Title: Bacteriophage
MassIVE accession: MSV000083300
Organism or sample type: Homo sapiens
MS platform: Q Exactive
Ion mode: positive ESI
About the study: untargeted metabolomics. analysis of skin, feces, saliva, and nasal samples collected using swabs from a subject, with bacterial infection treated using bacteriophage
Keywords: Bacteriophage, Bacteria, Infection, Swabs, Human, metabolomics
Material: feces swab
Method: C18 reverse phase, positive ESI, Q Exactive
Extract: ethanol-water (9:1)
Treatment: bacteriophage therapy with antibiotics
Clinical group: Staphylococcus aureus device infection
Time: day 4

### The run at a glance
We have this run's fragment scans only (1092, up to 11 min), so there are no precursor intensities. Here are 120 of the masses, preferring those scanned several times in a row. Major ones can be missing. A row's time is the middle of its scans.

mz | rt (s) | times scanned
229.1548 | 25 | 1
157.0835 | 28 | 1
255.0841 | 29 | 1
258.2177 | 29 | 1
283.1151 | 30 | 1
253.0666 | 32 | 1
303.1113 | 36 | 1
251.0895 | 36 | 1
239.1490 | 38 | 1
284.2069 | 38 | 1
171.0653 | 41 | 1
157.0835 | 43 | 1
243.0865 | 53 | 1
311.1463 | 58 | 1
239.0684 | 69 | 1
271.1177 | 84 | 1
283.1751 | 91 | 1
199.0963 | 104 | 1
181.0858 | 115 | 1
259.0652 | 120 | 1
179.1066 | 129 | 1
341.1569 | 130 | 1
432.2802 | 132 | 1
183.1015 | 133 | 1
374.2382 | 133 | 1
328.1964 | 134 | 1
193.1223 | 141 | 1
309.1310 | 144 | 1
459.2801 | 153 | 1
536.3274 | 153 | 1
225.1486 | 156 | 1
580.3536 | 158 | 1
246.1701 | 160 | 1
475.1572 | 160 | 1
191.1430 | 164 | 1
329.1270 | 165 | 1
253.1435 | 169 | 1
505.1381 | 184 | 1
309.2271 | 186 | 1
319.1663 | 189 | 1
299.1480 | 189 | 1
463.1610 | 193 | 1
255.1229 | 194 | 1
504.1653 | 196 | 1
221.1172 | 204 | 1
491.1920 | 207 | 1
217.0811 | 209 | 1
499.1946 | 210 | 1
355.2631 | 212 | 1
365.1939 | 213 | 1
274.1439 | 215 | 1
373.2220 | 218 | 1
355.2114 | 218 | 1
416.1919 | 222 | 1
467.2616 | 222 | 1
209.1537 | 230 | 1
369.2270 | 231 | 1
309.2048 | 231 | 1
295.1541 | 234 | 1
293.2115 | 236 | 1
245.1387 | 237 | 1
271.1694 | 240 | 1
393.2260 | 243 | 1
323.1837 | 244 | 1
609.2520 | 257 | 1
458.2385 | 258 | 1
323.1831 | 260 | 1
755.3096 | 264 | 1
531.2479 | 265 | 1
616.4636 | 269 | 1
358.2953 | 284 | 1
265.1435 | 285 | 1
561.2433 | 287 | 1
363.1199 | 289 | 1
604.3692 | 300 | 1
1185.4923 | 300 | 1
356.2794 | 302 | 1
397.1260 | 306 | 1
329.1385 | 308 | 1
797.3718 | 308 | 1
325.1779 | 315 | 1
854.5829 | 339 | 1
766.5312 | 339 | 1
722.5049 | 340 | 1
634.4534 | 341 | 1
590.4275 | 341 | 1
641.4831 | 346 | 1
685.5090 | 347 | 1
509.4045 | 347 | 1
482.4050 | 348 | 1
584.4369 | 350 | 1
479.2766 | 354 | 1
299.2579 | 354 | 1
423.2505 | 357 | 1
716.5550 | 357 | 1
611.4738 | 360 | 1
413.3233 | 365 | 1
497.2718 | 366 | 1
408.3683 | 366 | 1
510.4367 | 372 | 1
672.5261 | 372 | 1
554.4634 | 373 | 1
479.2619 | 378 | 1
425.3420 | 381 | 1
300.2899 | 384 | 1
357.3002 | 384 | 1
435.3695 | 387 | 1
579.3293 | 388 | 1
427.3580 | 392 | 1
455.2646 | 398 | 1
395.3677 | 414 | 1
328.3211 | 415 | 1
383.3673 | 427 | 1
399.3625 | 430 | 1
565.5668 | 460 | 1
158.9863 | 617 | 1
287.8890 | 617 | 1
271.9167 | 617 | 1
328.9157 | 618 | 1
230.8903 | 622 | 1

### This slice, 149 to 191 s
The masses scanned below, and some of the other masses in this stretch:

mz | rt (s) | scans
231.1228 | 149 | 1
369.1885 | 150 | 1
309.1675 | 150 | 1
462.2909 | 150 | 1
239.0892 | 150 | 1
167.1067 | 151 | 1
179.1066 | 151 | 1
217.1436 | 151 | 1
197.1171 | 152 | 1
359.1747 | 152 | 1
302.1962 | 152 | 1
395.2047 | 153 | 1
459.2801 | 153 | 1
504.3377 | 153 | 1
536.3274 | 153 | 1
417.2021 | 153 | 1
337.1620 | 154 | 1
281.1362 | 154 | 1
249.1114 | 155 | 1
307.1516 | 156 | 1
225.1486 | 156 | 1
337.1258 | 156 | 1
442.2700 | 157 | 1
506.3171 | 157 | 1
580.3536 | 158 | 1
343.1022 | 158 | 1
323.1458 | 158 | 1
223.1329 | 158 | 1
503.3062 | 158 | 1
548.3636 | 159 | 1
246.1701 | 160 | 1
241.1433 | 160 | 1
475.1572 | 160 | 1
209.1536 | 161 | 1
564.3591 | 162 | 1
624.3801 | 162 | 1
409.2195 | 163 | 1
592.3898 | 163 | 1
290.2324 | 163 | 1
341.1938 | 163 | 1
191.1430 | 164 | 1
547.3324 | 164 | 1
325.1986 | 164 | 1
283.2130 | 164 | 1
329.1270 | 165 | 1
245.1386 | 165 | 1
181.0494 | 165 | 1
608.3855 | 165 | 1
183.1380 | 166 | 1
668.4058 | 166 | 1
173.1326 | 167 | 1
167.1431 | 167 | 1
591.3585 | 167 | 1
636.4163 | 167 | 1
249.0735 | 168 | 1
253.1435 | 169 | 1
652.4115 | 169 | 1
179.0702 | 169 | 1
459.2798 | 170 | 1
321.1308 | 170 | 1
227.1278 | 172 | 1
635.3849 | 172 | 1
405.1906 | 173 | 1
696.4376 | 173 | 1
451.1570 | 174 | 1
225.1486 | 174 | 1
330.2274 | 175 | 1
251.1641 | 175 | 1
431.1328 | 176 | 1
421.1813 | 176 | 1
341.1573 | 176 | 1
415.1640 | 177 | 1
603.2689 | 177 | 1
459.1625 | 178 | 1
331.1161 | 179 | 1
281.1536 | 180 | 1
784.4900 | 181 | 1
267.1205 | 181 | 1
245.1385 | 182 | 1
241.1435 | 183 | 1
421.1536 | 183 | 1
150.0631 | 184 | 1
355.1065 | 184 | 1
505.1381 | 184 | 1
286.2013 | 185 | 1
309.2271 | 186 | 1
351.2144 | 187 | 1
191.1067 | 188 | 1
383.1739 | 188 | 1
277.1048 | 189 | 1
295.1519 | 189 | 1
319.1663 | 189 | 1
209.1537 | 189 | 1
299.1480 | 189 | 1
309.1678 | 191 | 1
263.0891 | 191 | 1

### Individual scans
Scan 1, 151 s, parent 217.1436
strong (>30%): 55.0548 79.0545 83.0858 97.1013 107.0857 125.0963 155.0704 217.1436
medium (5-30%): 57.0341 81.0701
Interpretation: A weak lead: MG 8:0;O, C11H22O5, [M+H-H2O]+.
Peak formulas, by exact mass:
- m/z 217.1436 C11H21O4+ precursor
- m/z 155.0704 C8H11O3+
- m/z 125.0963 C8H13O+
- m/z 107.0857 C8H11+
- m/z 97.1013 C7H13+
- m/z 83.0858 C6H11+
- m/z 81.0701 C6H9+
- m/z 79.0545 C6H7+
- m/z 57.0341 C3H5O+
- m/z 55.0548 C4H7+

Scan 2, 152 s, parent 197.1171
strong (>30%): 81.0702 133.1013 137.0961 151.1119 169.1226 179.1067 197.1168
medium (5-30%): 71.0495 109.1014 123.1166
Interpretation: Ion formula C11H17O3+; adduct and structure open.
Peak formulas, by exact mass:
- m/z 197.1168 C11H17O3+ precursor
- m/z 179.1067 C11H15O2+
- m/z 169.1226 C10H17O2+
- m/z 151.1119 C10H15O+
- m/z 137.0961 C9H13O+
- m/z 133.1013 C10H13+
- m/z 123.1166 C9H15+
- m/z 109.1014 C8H13+
- m/z 81.0702 C6H9+
- m/z 71.0495 C4H7O+

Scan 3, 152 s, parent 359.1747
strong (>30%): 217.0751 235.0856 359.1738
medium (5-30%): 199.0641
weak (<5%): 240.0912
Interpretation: Likely metal adduct ion.

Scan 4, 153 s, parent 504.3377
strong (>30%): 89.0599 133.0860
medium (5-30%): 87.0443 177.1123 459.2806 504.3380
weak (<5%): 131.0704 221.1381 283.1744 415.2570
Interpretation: [M+NH4]+ of C22H46O11; best candidate, uncertain: CCOCCOCCOCCOCCOCCOCCOCCOCCOCCOCCO. Likely class: Organooxygen compounds.
Peak formulas, by exact mass:
- m/z 504.3380 C22H50NO11+ precursor
- m/z 459.2806 C20H43O11+
- m/z 221.1381 C10H21O5+
- m/z 177.1123 C8H17O4+
- m/z 133.0860 C6H13O3+
- m/z 89.0599 C4H9O2+
- m/z 87.0443 C4H7O2+
Possible structures for C22H46O11 [M+NH4]+ (probability):
- CCOCCOCCOCCOCCOCCOCCOCCOCCOCCOCCO: 0.64
- OCCOCCOCCOCCOCCCCOCCOCCOCCOCCOCCO: 0.03
- not listed: 0.33

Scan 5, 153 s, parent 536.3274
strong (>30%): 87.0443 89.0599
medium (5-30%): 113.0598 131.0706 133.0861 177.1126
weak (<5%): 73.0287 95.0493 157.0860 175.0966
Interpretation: Ion C22H50NO13+, likely [M+NH4]+ of C22H46O13; structure open.
Peak formulas, by exact mass:
- m/z 177.1126 C8H17O4+
- m/z 133.0861 C6H13O3+
- m/z 131.0706 C6H11O3+
- m/z 113.0598 C6H9O2+
- m/z 95.0493 C6H7O+
- m/z 89.0599 C4H9O2+
- m/z 87.0443 C4H7O2+
- m/z 73.0287 C3H5O2+

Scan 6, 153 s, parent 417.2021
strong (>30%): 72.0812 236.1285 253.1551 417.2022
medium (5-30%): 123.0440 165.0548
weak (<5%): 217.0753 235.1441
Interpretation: Ion C22H29N2O6+, likely [M+H]+ of C22H28N2O6; structure open. Likely class: Phenols.
Peak formulas, by exact mass:
- m/z 417.2022 C22H29N2O6+ precursor
- m/z 253.1551 C13H21N2O3+
- m/z 236.1285 C13H18NO3+
- m/z 165.0548 C9H9O3+
- m/z 123.0440 C7H7O2+
- m/z 72.0812 C4H10N+
Possible structures for C22H28N2O6 [M+H]+ (probability):
- O=C(CCc1ccc(O)c(O)c1)NCCCCNC(=O)CCc1ccc(O)c(O)c1 (in silico): 0.20
- O=C(CCc1ccc(O)cc1O)NCCCCNC(=O)CCc1ccc(O)cc1O: 0.04
- not listed: 0.76

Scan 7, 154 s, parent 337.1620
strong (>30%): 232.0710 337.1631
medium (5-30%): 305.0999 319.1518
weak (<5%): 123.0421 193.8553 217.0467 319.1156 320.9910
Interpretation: Tentative composition C16H26NaO6+. This scan alone may not settle the call.
Peak formulas, by exact mass:
- m/z 337.1631 C16H26NaO6+ precursor
- m/z 319.1518 C16H24NaO5+
- m/z 123.0421 C5H8NaO2+

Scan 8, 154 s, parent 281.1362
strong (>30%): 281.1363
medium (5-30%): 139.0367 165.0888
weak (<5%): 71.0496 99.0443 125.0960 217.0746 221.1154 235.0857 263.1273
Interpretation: Ion C13H22NaO5+, likely [M+Na]+ of C13H22O5; structure open.
Peak formulas, by exact mass:
- m/z 281.1363 C13H22NaO5+ precursor
- m/z 221.1154 C11H18NaO3+
- m/z 165.0888 C8H14NaO2+
- m/z 139.0367 C5H8NaO3+
- m/z 99.0443 C5H7O2+

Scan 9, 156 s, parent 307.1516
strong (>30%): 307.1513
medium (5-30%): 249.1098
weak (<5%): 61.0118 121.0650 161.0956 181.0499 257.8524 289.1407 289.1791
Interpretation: Ion C15H24NaO5+, likely [M+Na]+ of C15H24O5; structure open. This scan alone may not settle the call.
Peak formulas, by exact mass:
- m/z 307.1513 C15H24NaO5+ precursor
- m/z 289.1407 C15H22NaO4+
- m/z 249.1098 C12H18NaO4+
- m/z 181.0499 C9H9O4+
- m/z 161.0956 C11H13O+
- m/z 121.0650 C8H9O+

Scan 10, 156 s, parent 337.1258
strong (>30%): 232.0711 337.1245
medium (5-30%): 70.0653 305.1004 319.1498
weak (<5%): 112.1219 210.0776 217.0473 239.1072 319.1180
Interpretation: Neutral losses: CH4O to 305.1004. By mass alone: 70.0653 C4H8N+.

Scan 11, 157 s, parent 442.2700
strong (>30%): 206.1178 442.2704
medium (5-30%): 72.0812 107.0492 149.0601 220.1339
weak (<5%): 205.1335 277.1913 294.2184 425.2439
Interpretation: Ion C25H36N3O4+, likely [M+H]+ of C25H35N3O4; structure open. Likely class: Phenols.
Peak formulas, by exact mass:
- m/z 442.2704 C25H36N3O4+ precursor
- m/z 220.1339 C13H18NO2+
- m/z 206.1178 C12H16NO2+
- m/z 205.1335 C12H17N2O+
- m/z 149.0601 C9H9O2+
- m/z 107.0492 C7H7O+
- m/z 72.0812 C4H10N+
Possible structures for C25H35N3O4 [M+H]+ (probability):
- NCCCCN(CCCNC(=O)CCc1ccc(O)cc1)C(=O)CCc1ccc(O)cc1 (in silico): 0.17
- O=C(CCc1ccc(O)cc1)NCCCCNCCCNC(=O)CCc1ccc(O)cc1 (in silico): 0.03
- not listed: 0.80

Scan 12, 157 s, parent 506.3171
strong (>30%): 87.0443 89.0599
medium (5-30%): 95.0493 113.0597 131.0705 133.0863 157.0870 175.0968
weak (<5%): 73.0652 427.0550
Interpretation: Tentative composition C21H48NO12+.
Peak formulas, by exact mass:
- m/z 175.0968 C8H15O4+
- m/z 157.0870 C8H13O3+
- m/z 133.0863 C6H13O3+
- m/z 131.0705 C6H11O3+
- m/z 113.0597 C6H9O2+
- m/z 95.0493 C6H7O+
- m/z 89.0599 C4H9O2+
- m/z 87.0443 C4H7O2+
- m/z 73.0652 C4H9O+
Possible structures for C21H44O12 [M+NH4]+ (probability):
- OCCOCCOCC(COCCOCCO)(COCCOCCO)COCCOCCO: 0.10
- COC(O)COCCOCCOCCOCCOCCOCCOCCOCCOCCO: 0.05
- not listed: 0.85

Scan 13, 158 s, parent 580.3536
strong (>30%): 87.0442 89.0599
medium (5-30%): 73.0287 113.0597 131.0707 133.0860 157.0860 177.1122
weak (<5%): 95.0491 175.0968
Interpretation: Tentative composition C24H54NO14+. Likely class: Organooxygen compounds.
Peak formulas, by exact mass:
- m/z 177.1122 C8H17O4+
- m/z 175.0968 C8H15O4+
- m/z 157.0860 C8H13O3+
- m/z 133.0860 C6H13O3+
- m/z 131.0707 C6H11O3+
- m/z 113.0597 C6H9O2+
- m/z 95.0491 C6H7O+
- m/z 89.0599 C4H9O2+
- m/z 87.0442 C4H7O2+
- m/z 73.0287 C3H5O2+
Possible structures for C24H50O14 [M+NH4]+ (probability):
- OCCOCCOCCOCCOCCOCCOCCOCCOCCOCCOCCOCCOO: 0.20
- OCCOCCOCCOCCOCCOCCOOCCOCCOCCOCCOCCOCCO: 0.04
- not listed: 0.76

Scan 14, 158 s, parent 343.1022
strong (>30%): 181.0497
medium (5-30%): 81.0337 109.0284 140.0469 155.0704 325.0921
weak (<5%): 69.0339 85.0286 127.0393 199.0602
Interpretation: [M+H-H2O]+ of C15H20O10; a weak lead is COc1cc(C(=O)OCC2OC(O)C(O)C(O)C2O)cc(OC)c1O or something close to it.
Peak formulas, by exact mass:
- m/z 325.0921 C15H17O8+
- m/z 199.0602 C9H11O5+
- m/z 181.0497 C9H9O4+
- m/z 155.0704 C8H11O3+
- m/z 109.0284 C6H5O2+
- m/z 85.0286 C4H5O2+
- m/z 81.0337 C5H5O+

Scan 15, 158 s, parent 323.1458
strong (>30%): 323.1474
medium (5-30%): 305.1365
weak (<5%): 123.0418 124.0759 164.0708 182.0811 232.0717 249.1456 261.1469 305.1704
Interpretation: Ion C15H24NaO6+, likely [M+Na]+ of C15H24O6; structure open. This scan alone may not settle the call.
Peak formulas, by exact mass:
- m/z 323.1474 C15H24NaO6+ precursor
- m/z 305.1365 C15H22NaO5+
- m/z 261.1469 C14H22NaO3+
- m/z 249.1456 C13H22NaO3+

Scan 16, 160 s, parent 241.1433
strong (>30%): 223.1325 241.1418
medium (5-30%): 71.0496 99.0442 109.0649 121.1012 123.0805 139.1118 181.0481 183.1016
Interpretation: Neutral losses: H2O to 223.1325. By mass alone: 139.1118 C9H15O+, 123.0805 C8H11O+, 121.1012 C9H13+, 109.0649 C7H9O+, 99.0442 C5H7O2+, 71.0496 C4H7O+.

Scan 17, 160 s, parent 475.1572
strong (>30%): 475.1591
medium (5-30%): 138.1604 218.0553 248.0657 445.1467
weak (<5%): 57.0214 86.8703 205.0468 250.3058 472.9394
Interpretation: Tentative composition C22H28NaO10+.
Peak formulas, by exact mass:
- m/z 475.1591 C22H28NaO10+ precursor
- m/z 445.1467 C21H26NaO9+
- m/z 248.0657 C11H13NaO5+•
- m/z 218.0553 C10H11NaO4+•
- m/z 205.0468 C9H10NaO4+

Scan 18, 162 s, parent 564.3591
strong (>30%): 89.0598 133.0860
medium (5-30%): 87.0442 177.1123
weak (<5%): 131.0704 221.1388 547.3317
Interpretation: Level 2: dodecaethylene glycol | C24H50O13 | [M+NH4]+ | OCCOCCOCCOCCOCCOCCOCCOCCOCCOCCOCCOCCO.
Peak formulas, by exact mass:
- m/z 547.3317 C24H51O13+
- m/z 221.1388 C10H21O5+ (*CCOCCOCCOCCOCCO)
- m/z 177.1123 C8H17O4+ (*CCOCCOCCOCCO)
- m/z 133.0860 C6H13O3+ (*CCOCCOCCO)
- m/z 131.0704 C6H11O3+
- m/z 89.0598 C4H9O2+ (*CCOCCO)
- m/z 87.0442 C4H7O2+

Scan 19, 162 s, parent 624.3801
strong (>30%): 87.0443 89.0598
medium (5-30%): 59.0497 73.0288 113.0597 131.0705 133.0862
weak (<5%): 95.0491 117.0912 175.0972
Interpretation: By mass alone: 133.0862 C6H13O3+, 131.0705 C6H11O3+, 113.0597 C6H9O2+, 89.0598 C4H9O2+, 87.0443 C4H7O2+, 73.0288 C3H5O2+, 59.0497 C3H7O+. Often a marker: 133.0862 (polyethylene glycol unit), 89.0598 (polyethylene glycol unit); isomers are possible.

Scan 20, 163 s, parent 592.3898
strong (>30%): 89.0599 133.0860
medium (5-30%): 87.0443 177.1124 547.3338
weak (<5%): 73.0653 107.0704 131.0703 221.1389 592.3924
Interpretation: Ion C26H58NO13+, likely [M+NH4]+ of C26H54O13; structure open. Likely class: Organooxygen compounds.
Peak formulas, by exact mass:
- m/z 592.3924 C26H58NO13+ precursor
- m/z 547.3338 C24H51O13+
- m/z 177.1124 C8H17O4+
- m/z 133.0860 C6H13O3+
- m/z 131.0703 C6H11O3+
- m/z 89.0599 C4H9O2+
- m/z 87.0443 C4H7O2+
Possible structures for C26H54O13 [M+NH4]+ (probability):
- CCOCCOCCOCCOCCOCCOCCOCCOCCOCCOCCOCCOCCO: 0.43
- OCCOCCOCCOCCOCCOCCCCOCCOCCOCCOCCOCCOCCO: 0.05
- not listed: 0.52

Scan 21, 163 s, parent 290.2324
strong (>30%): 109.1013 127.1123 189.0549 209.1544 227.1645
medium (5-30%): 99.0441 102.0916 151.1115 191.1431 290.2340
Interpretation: Ion C15H32NO4+, likely [M+NH4]+ of C15H28O4; structure open.
Peak formulas, by exact mass:
- m/z 290.2340 C15H32NO4+ precursor
- m/z 227.1645 C13H23O3+
- m/z 209.1544 C13H21O2+
- m/z 191.1431 C13H19O+
- m/z 151.1115 C10H15O+
- m/z 127.1123 C8H15O+
- m/z 109.1013 C8H13+
- m/z 99.0441 C5H7O2+

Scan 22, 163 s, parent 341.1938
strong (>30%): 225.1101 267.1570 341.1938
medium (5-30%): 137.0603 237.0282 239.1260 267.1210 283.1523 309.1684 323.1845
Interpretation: Ion C16H30NaO6+, likely [M+Na]+ of C16H30O6; structure open.
Peak formulas, by exact mass:
- m/z 341.1938 C16H30NaO6+ precursor
- m/z 309.1684 C15H26NaO5+
- m/z 283.1523 C13H24NaO5+
- m/z 267.1570 C13H24NaO4+
- m/z 267.1210 C12H20NaO5+
- m/z 239.1260 C11H20NaO4+
- m/z 225.1101 C10H18NaO4+
- m/z 137.0603 C8H9O2+

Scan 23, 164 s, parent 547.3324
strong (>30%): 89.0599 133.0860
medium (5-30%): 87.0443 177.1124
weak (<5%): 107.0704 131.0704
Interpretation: Elutes with scan 18, and the two masses fit one molecule, C24H50O13, as [M+NH4]+ there and [M+H]+ here. [M+H]+ of C24H50O13; best candidate, uncertain: dodecaethylene glycol, OCCOCCOCCOCCOCCOCCOCCOCCOCCOCCOCCOCCO. Likely class: Organooxygen compounds.
Peak formulas, by exact mass:
- m/z 177.1124 C8H17O4+
- m/z 133.0860 C6H13O3+
- m/z 89.0599 C4H9O2+
- m/z 87.0443 C4H7O2+
Possible structures for C24H50O13 [M+H]+ (probability):
- dodecaethylene glycol, OCCOCCOCCOCCOCCOCCOCCOCCOCCOCCOCCOCCO: 0.60
- not listed: 0.40

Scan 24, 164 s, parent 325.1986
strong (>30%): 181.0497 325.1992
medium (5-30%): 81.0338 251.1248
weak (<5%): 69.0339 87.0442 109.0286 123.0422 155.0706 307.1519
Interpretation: Tentative composition C16H30NaO5+. This scan alone may not settle the call.

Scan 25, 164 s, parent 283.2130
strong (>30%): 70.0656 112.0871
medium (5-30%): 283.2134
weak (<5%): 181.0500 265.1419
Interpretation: Tentative formulas, best first: C14H27N4O2+, score 0.62. Under C14H27N4O2+: assigned product ions: 112.0871 C5H10N3+, 70.0656 C4H8N+.

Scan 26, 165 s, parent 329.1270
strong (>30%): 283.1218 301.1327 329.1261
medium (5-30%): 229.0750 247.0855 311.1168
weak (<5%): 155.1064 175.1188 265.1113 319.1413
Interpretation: Likely metal adduct ion.

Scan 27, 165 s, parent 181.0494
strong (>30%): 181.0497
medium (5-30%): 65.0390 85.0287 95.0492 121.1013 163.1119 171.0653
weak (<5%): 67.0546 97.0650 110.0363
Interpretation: [M+H-H2O]+ of C9H10O5; best candidate, uncertain: Syringic acid, COc1cc(C(=O)O)cc(OC)c1O.
Peak formulas, by exact mass:
- m/z 181.0497 C9H9O4+ precursor
- m/z 110.0363 C6H6O2+•
- m/z 97.0650 C6H9O+
- m/z 95.0492 C6H7O+
- m/z 85.0287 C4H5O2+
- m/z 67.0546 C5H7+
- m/z 65.0390 C5H5+
Possible structures for C9H10O5 [M+H-H2O]+ (probability):
- Syringic acid, COc1cc(C(=O)O)cc(OC)c1O: 0.56
- 3-Hydroxy-4,5-dimethoxybenzoic acid, COc1cc(C(=O)O)cc(O)c1OC: 0.05
- not listed: 0.39

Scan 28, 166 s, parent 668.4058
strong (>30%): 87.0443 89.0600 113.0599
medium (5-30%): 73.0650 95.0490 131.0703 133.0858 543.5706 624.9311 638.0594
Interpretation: By mass alone: 133.0858 C6H13O3+, 131.0703 C6H11O3+, 113.0599 C6H9O2+, 95.0490 C6H7O+, 89.0600 C4H9O2+, 87.0443 C4H7O2+, 73.0650 C4H9O+. Often a marker: 133.0858 (polyethylene glycol unit), 89.0600 (polyethylene glycol unit); isomers are possible.

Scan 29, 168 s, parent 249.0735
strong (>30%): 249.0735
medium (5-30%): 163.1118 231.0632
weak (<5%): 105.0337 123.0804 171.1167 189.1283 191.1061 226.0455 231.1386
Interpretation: Ion C11H14NaO5+, likely [M+Na]+ of C11H14O5; structure open.
Peak formulas, by exact mass:
- m/z 249.0735 C11H14NaO5+ precursor
- m/z 231.0632 C11H12NaO4+
- m/z 123.0804 C8H11O+
- m/z 105.0337 C7H5O+

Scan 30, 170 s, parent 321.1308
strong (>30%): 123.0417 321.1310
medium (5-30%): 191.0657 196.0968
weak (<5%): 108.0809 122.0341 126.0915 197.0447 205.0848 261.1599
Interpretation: Tentative composition C15H22NaO6+. This scan alone may not settle the call.
Peak formulas, by exact mass:
- m/z 321.1310 C15H22NaO6+ precursor
- m/z 197.0447 C9H9O5+
- m/z 123.0417 C5H8NaO2+
Possible structures for C15H22O6 [M+Na]+ (probability):
- Phomopsolidone B, CC=C(C)C(=O)OC(C=CC(O)C(C)O)C1CCC(=O)O1: 0.08
- CC=C(C)C(=O)OC1CCC(=O)OC1C=CC(O)C(C)O: 0.05
- not listed: 0.87

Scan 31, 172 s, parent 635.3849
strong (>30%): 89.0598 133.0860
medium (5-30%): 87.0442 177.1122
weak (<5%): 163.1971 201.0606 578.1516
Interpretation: Likely HO-PEG14-OH, OCCOCCOCCOCCOCCOCCOCCOCCOCCOCCOCCOCCOCCOCCO (C28H58O15, [M+H]+). Likely class: Organooxygen compounds.
Peak formulas, by exact mass:
- m/z 177.1122 C8H17O4+ (*CCOCCOCCOCCO)
- m/z 133.0860 C6H13O3+ (*CCOCCOCCO)
- m/z 89.0598 C4H9O2+ (*CCOCCO)
- m/z 87.0442 C4H7O2+
Possible structures for C28H58O15 [M+H]+ (probability):
- HO-PEG14-OH, OCCOCCOCCOCCOCCOCCOCCOCCOCCOCCOCCOCCOCCOCCO: 0.83
- not listed: 0.17

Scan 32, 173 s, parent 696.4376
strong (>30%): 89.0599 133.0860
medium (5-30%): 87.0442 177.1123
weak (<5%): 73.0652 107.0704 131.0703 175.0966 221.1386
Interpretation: Likely HO-PEG15-OH, OCCOCCOCCOCCOCCOCCOCCOCCOCCOCCOCCOCCOCCOCCOCCO (C30H62O16, [M+NH4]+). Likely class: Organooxygen compounds.
Peak formulas, by exact mass:
- m/z 177.1123 C8H17O4+ (*CCOCCOCCOCCO)
- m/z 133.0860 C6H13O3+ (*CCOCCOCCO)
- m/z 131.0703 C6H11O3+
- m/z 89.0599 C4H9O2+ (*CCOCCO)
- m/z 87.0442 C4H7O2+
Possible structures for C30H62O16 [M+NH4]+ (probability):
- HO-PEG15-OH, OCCOCCOCCOCCOCCOCCOCCOCCOCCOCCOCCOCCOCCOCCOCCO: 0.89
- not listed: 0.11

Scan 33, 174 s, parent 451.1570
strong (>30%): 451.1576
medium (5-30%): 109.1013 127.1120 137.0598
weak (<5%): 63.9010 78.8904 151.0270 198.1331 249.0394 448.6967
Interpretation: Tentative composition C20H28NaO10+. This scan alone may not settle the call.
Peak formulas, by exact mass:
- m/z 451.1576 C20H28NaO10+ precursor
- m/z 249.0394 C12H9O6+
- m/z 137.0598 C8H9O2+
- m/z 127.1120 C8H15O+
- m/z 109.1013 C8H13+

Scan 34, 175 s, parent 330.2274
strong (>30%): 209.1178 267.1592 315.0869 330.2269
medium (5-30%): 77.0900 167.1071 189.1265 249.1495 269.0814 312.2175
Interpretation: [M+NH4]+ of C17H28O5; best candidate, uncertain: Arteether, CCOC1OC2OC3(C)CCC4C(C)CCC(C1C)C24OO3.
Peak formulas, by exact mass:
- m/z 330.2269 C17H32NO5+ precursor
- m/z 312.2175 C17H30NO4+
- m/z 267.1592 C15H23O4+
- m/z 249.1495 C15H21O3+
- m/z 167.1071 C10H15O2+
Possible structures for C17H28O5 [M+NH4]+ (probability):
- Arteether, CCOC1OC2OC3(C)CCC4C(C)CCC(C1C)C24OO3: 0.64
- CCOC1CC2C(C)CCC3C(C)COC4OC1(C)OOC432: 0.08
- C=CCC1(C)OC2COC(C)(C)OC2C2OC(OCC)CC21: 0.03
- not listed: 0.25

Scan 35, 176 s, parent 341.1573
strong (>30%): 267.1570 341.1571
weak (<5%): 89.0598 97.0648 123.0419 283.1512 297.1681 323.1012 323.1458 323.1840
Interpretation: Tentative composition C15H26NaO7+.
Peak formulas, by exact mass:
- m/z 341.1571 C15H26NaO7+ precursor
- m/z 323.1458 C15H24NaO6+
- m/z 297.1681 C14H26NaO5+
- m/z 283.1512 C13H24NaO5+
- m/z 267.1570 C13H24NaO4+
- m/z 123.0419 C5H8NaO2+
- m/z 97.0648 C6H9O+
- m/z 89.0598 C4H9O2+

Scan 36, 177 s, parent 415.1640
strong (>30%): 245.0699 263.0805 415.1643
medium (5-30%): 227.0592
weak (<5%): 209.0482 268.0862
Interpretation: No confident match or formula.

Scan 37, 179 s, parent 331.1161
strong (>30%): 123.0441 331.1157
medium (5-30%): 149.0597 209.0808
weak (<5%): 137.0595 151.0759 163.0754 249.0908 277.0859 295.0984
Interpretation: By mass alone: 151.0759 C9H11O2+, 123.0441 C7H7O2+.

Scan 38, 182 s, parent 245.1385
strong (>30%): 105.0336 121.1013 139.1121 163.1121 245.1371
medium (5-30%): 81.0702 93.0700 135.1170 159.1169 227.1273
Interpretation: Ion C12H21O5+, likely [M+H]+ of C12H20O5; structure open.
Peak formulas, by exact mass:
- m/z 245.1371 C12H21O5+ precursor
- m/z 227.1273 C12H19O4+
- m/z 163.1121 C11H15O+
- m/z 139.1121 C9H15O+
- m/z 135.1170 C10H15+
- m/z 121.1013 C9H13+
- m/z 105.0336 C7H5O+
- m/z 93.0700 C7H9+
- m/z 81.0702 C6H9+

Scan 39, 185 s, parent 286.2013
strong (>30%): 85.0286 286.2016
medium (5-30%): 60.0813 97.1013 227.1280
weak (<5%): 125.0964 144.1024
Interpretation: Ion formula C15H28NO4+; adduct and structure open. Likely class: Fatty Acyls.
Peak formulas, by exact mass:
- m/z 286.2016 C15H28NO4+ precursor
- m/z 227.1280 C12H19O4+
- m/z 97.1013 C7H13+
- m/z 85.0286 C4H5O2+
- m/z 60.0813 C3H10N+

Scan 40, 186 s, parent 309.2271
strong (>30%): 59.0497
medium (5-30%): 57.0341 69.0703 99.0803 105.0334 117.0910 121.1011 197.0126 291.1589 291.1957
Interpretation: Ion C15H33O6+, likely [M+H]+ of C15H32O6; structure open. Likely class: Organooxygen compounds.
Peak formulas, by exact mass:
- m/z 121.1011 C9H13+
- m/z 117.0910 C6H13O2+
- m/z 105.0334 C7H5O+
- m/z 99.0803 C6H11O+
- m/z 69.0703 C5H9+
- m/z 59.0497 C3H7O+
- m/z 57.0341 C3H5O+

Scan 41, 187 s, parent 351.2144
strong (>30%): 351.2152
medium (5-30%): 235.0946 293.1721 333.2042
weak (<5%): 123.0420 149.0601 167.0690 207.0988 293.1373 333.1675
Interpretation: Ion C18H32NaO5+, likely [M+Na]+ of C18H32O5; structure open.
Peak formulas, by exact mass:
- m/z 351.2152 C18H32NaO5+ precursor
- m/z 333.2042 C18H30NaO4+
- m/z 293.1721 C15H26NaO4+
- m/z 235.0946 C11H16NaO4+
- m/z 207.0988 C10H16NaO3+
- m/z 149.0601 C9H9O2+
- m/z 123.0420 C5H8NaO2+

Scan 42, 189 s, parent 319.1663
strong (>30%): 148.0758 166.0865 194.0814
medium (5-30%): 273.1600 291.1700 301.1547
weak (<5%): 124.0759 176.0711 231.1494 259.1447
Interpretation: Ion C17H23N2O4+, likely [M+H]+ of C17H22N2O4; structure open.
Peak formulas, by exact mass:
- m/z 301.1547 C17H21N2O3+
- m/z 291.1700 C16H23N2O3+
- m/z 273.1600 C16H21N2O2+
- m/z 231.1494 C14H19N2O+
- m/z 194.0814 C10H12NO3+
- m/z 166.0865 C9H12NO2+
- m/z 148.0758 C9H10NO+

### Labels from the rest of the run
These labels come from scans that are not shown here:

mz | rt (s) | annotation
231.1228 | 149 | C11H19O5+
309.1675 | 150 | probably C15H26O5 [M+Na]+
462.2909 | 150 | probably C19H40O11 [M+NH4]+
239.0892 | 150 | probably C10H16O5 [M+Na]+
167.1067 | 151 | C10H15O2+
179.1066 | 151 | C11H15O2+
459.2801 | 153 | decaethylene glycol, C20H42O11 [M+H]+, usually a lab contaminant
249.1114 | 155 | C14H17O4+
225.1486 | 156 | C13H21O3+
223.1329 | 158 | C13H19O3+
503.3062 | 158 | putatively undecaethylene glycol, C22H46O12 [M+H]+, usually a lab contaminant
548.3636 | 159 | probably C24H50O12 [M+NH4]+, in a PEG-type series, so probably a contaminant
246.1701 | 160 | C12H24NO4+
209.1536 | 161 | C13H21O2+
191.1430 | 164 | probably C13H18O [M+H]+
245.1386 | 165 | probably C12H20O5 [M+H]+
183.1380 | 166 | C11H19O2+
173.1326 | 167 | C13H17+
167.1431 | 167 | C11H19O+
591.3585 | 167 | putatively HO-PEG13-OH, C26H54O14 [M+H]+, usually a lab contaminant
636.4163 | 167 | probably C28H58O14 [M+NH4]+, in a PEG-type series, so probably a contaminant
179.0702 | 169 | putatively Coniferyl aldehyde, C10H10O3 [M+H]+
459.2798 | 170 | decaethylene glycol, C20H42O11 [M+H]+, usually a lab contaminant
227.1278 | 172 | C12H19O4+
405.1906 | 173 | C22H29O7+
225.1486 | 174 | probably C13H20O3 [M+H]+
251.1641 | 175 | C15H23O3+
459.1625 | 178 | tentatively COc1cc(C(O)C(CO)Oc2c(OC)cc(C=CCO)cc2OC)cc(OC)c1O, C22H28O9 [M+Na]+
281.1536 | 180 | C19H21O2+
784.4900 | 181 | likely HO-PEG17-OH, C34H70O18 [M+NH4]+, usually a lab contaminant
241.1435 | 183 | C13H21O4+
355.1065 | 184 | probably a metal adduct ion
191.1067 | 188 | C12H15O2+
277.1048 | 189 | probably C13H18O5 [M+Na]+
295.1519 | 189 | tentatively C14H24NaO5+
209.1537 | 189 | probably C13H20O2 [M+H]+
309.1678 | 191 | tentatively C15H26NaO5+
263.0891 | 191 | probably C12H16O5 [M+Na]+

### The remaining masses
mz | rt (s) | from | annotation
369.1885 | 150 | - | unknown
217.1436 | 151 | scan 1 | tentatively MG 8:0;O, C11H22O5 [M+H-H2O]+
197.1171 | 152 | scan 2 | C11H17O3+
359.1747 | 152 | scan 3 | probably a metal adduct ion
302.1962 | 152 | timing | probably [M+NH4]+ of the molecule that gives 307.1516 (C15H24O5)
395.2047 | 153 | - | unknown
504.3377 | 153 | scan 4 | tentatively CCOCCOCCOCCOCCOCCOCCOCCOCCOCCOCCO, C22H46O11 [M+NH4]+, usually a lab contaminant
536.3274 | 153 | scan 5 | probably C22H46O13 [M+NH4]+, in a PEG-type series, so probably a contaminant
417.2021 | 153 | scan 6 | probably C22H28N2O6 [M+H]+
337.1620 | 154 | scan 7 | tentatively C16H26NaO6+
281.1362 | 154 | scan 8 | probably C13H22O5 [M+Na]+
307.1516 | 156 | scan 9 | probably C15H24O5 [M+Na]+
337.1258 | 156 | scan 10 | unknown
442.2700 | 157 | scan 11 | probably C25H35N3O4 [M+H]+
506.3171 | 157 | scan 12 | tentatively C21H48NO12+
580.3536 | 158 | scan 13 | tentatively C24H54NO14+, in a PEG-type series, so probably a contaminant
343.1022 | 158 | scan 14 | tentatively COc1cc(C(=O)OCC2OC(O)C(O)C(O)C2O)cc(OC)c1O or an isomer, C15H20O10 [M+H-H2O]+
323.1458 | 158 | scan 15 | probably C15H24O6 [M+Na]+
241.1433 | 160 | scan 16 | unknown
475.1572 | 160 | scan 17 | tentatively C22H28NaO10+
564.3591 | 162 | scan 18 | putatively dodecaethylene glycol, C24H50O13 [M+NH4]+, usually a lab contaminant
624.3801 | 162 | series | probably an ethoxylated polymer, one of a series with steps of C2H4O
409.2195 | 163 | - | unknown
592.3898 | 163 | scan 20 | probably C26H54O13 [M+NH4]+, in a PEG-type series, so probably a contaminant
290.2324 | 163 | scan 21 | probably C15H28O4 [M+NH4]+
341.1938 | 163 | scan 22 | probably C16H30O6 [M+Na]+
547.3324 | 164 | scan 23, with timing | probably [M+H]+ of the molecule that gives 564.3591 (putatively dodecaethylene glycol), usually a lab contaminant
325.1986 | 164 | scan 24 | tentatively C16H30NaO5+
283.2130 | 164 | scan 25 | unknown
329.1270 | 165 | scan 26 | probably a metal adduct ion
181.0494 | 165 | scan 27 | tentatively Syringic acid, C9H10O5 [M+H-H2O]+
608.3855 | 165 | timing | probably [M+NH4]+ of the molecule that gives 591.3585 (putatively HO-PEG13-OH), usually a lab contaminant
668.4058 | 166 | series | probably an ethoxylated polymer, one of a series with steps of C2H4O
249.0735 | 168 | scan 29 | probably C11H14O5 [M+Na]+
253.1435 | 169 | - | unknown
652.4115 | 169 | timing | probably [M+NH4]+ of the molecule that gives 635.3849 (likely HO-PEG14-OH), usually a lab contaminant
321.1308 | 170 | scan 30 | tentatively C15H22NaO6+
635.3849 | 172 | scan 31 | likely HO-PEG14-OH, C28H58O15 [M+H]+, usually a lab contaminant
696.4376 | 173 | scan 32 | likely HO-PEG15-OH, C30H62O16 [M+NH4]+, usually a lab contaminant
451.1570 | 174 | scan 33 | tentatively C20H28NaO10+
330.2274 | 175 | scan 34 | tentatively Arteether, C17H28O5 [M+NH4]+
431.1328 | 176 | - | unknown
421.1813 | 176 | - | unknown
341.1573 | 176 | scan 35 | tentatively C15H26NaO7+
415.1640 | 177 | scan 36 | unknown
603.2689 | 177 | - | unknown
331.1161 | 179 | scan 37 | unknown
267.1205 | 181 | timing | probably [M+Na]+ of the molecule that gives 245.1385 (C12H20O5)
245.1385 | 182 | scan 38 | probably C12H20O5 [M+H]+
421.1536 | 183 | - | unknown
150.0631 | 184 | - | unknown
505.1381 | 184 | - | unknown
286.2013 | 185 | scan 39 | C15H28NO4+
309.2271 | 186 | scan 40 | probably C15H32O6 [M+H]+
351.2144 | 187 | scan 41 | probably C18H32O5 [M+Na]+
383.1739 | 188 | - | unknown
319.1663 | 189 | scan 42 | probably C17H22N2O4 [M+H]+
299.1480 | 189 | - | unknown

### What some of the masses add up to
- At 156 s, 2 masses probably come from one molecule, C15H24O5: 307.1516 [M+Na]+ and 302.1962 [M+NH4]+.
- At 162 s, 2 masses probably come from one molecule, putatively dodecaethylene glycol (C24H50O13), usually a lab contaminant: 564.3591 [M+NH4]+ and 547.3324 [M+H]+.
- At 167 s, 2 masses probably come from one molecule, putatively HO-PEG13-OH (C26H54O14), usually a lab contaminant: 591.3585 [M+H]+ and 608.3855 [M+NH4]+.
- At 172 s, 2 masses probably come from one molecule, likely HO-PEG14-OH (C28H58O15), usually a lab contaminant: 635.3849 [M+H]+ and 652.4115 [M+NH4]+.
- At 182 s, 2 masses probably come from one molecule, C12H20O5: 245.1385 [M+H]+ and 267.1205 [M+Na]+.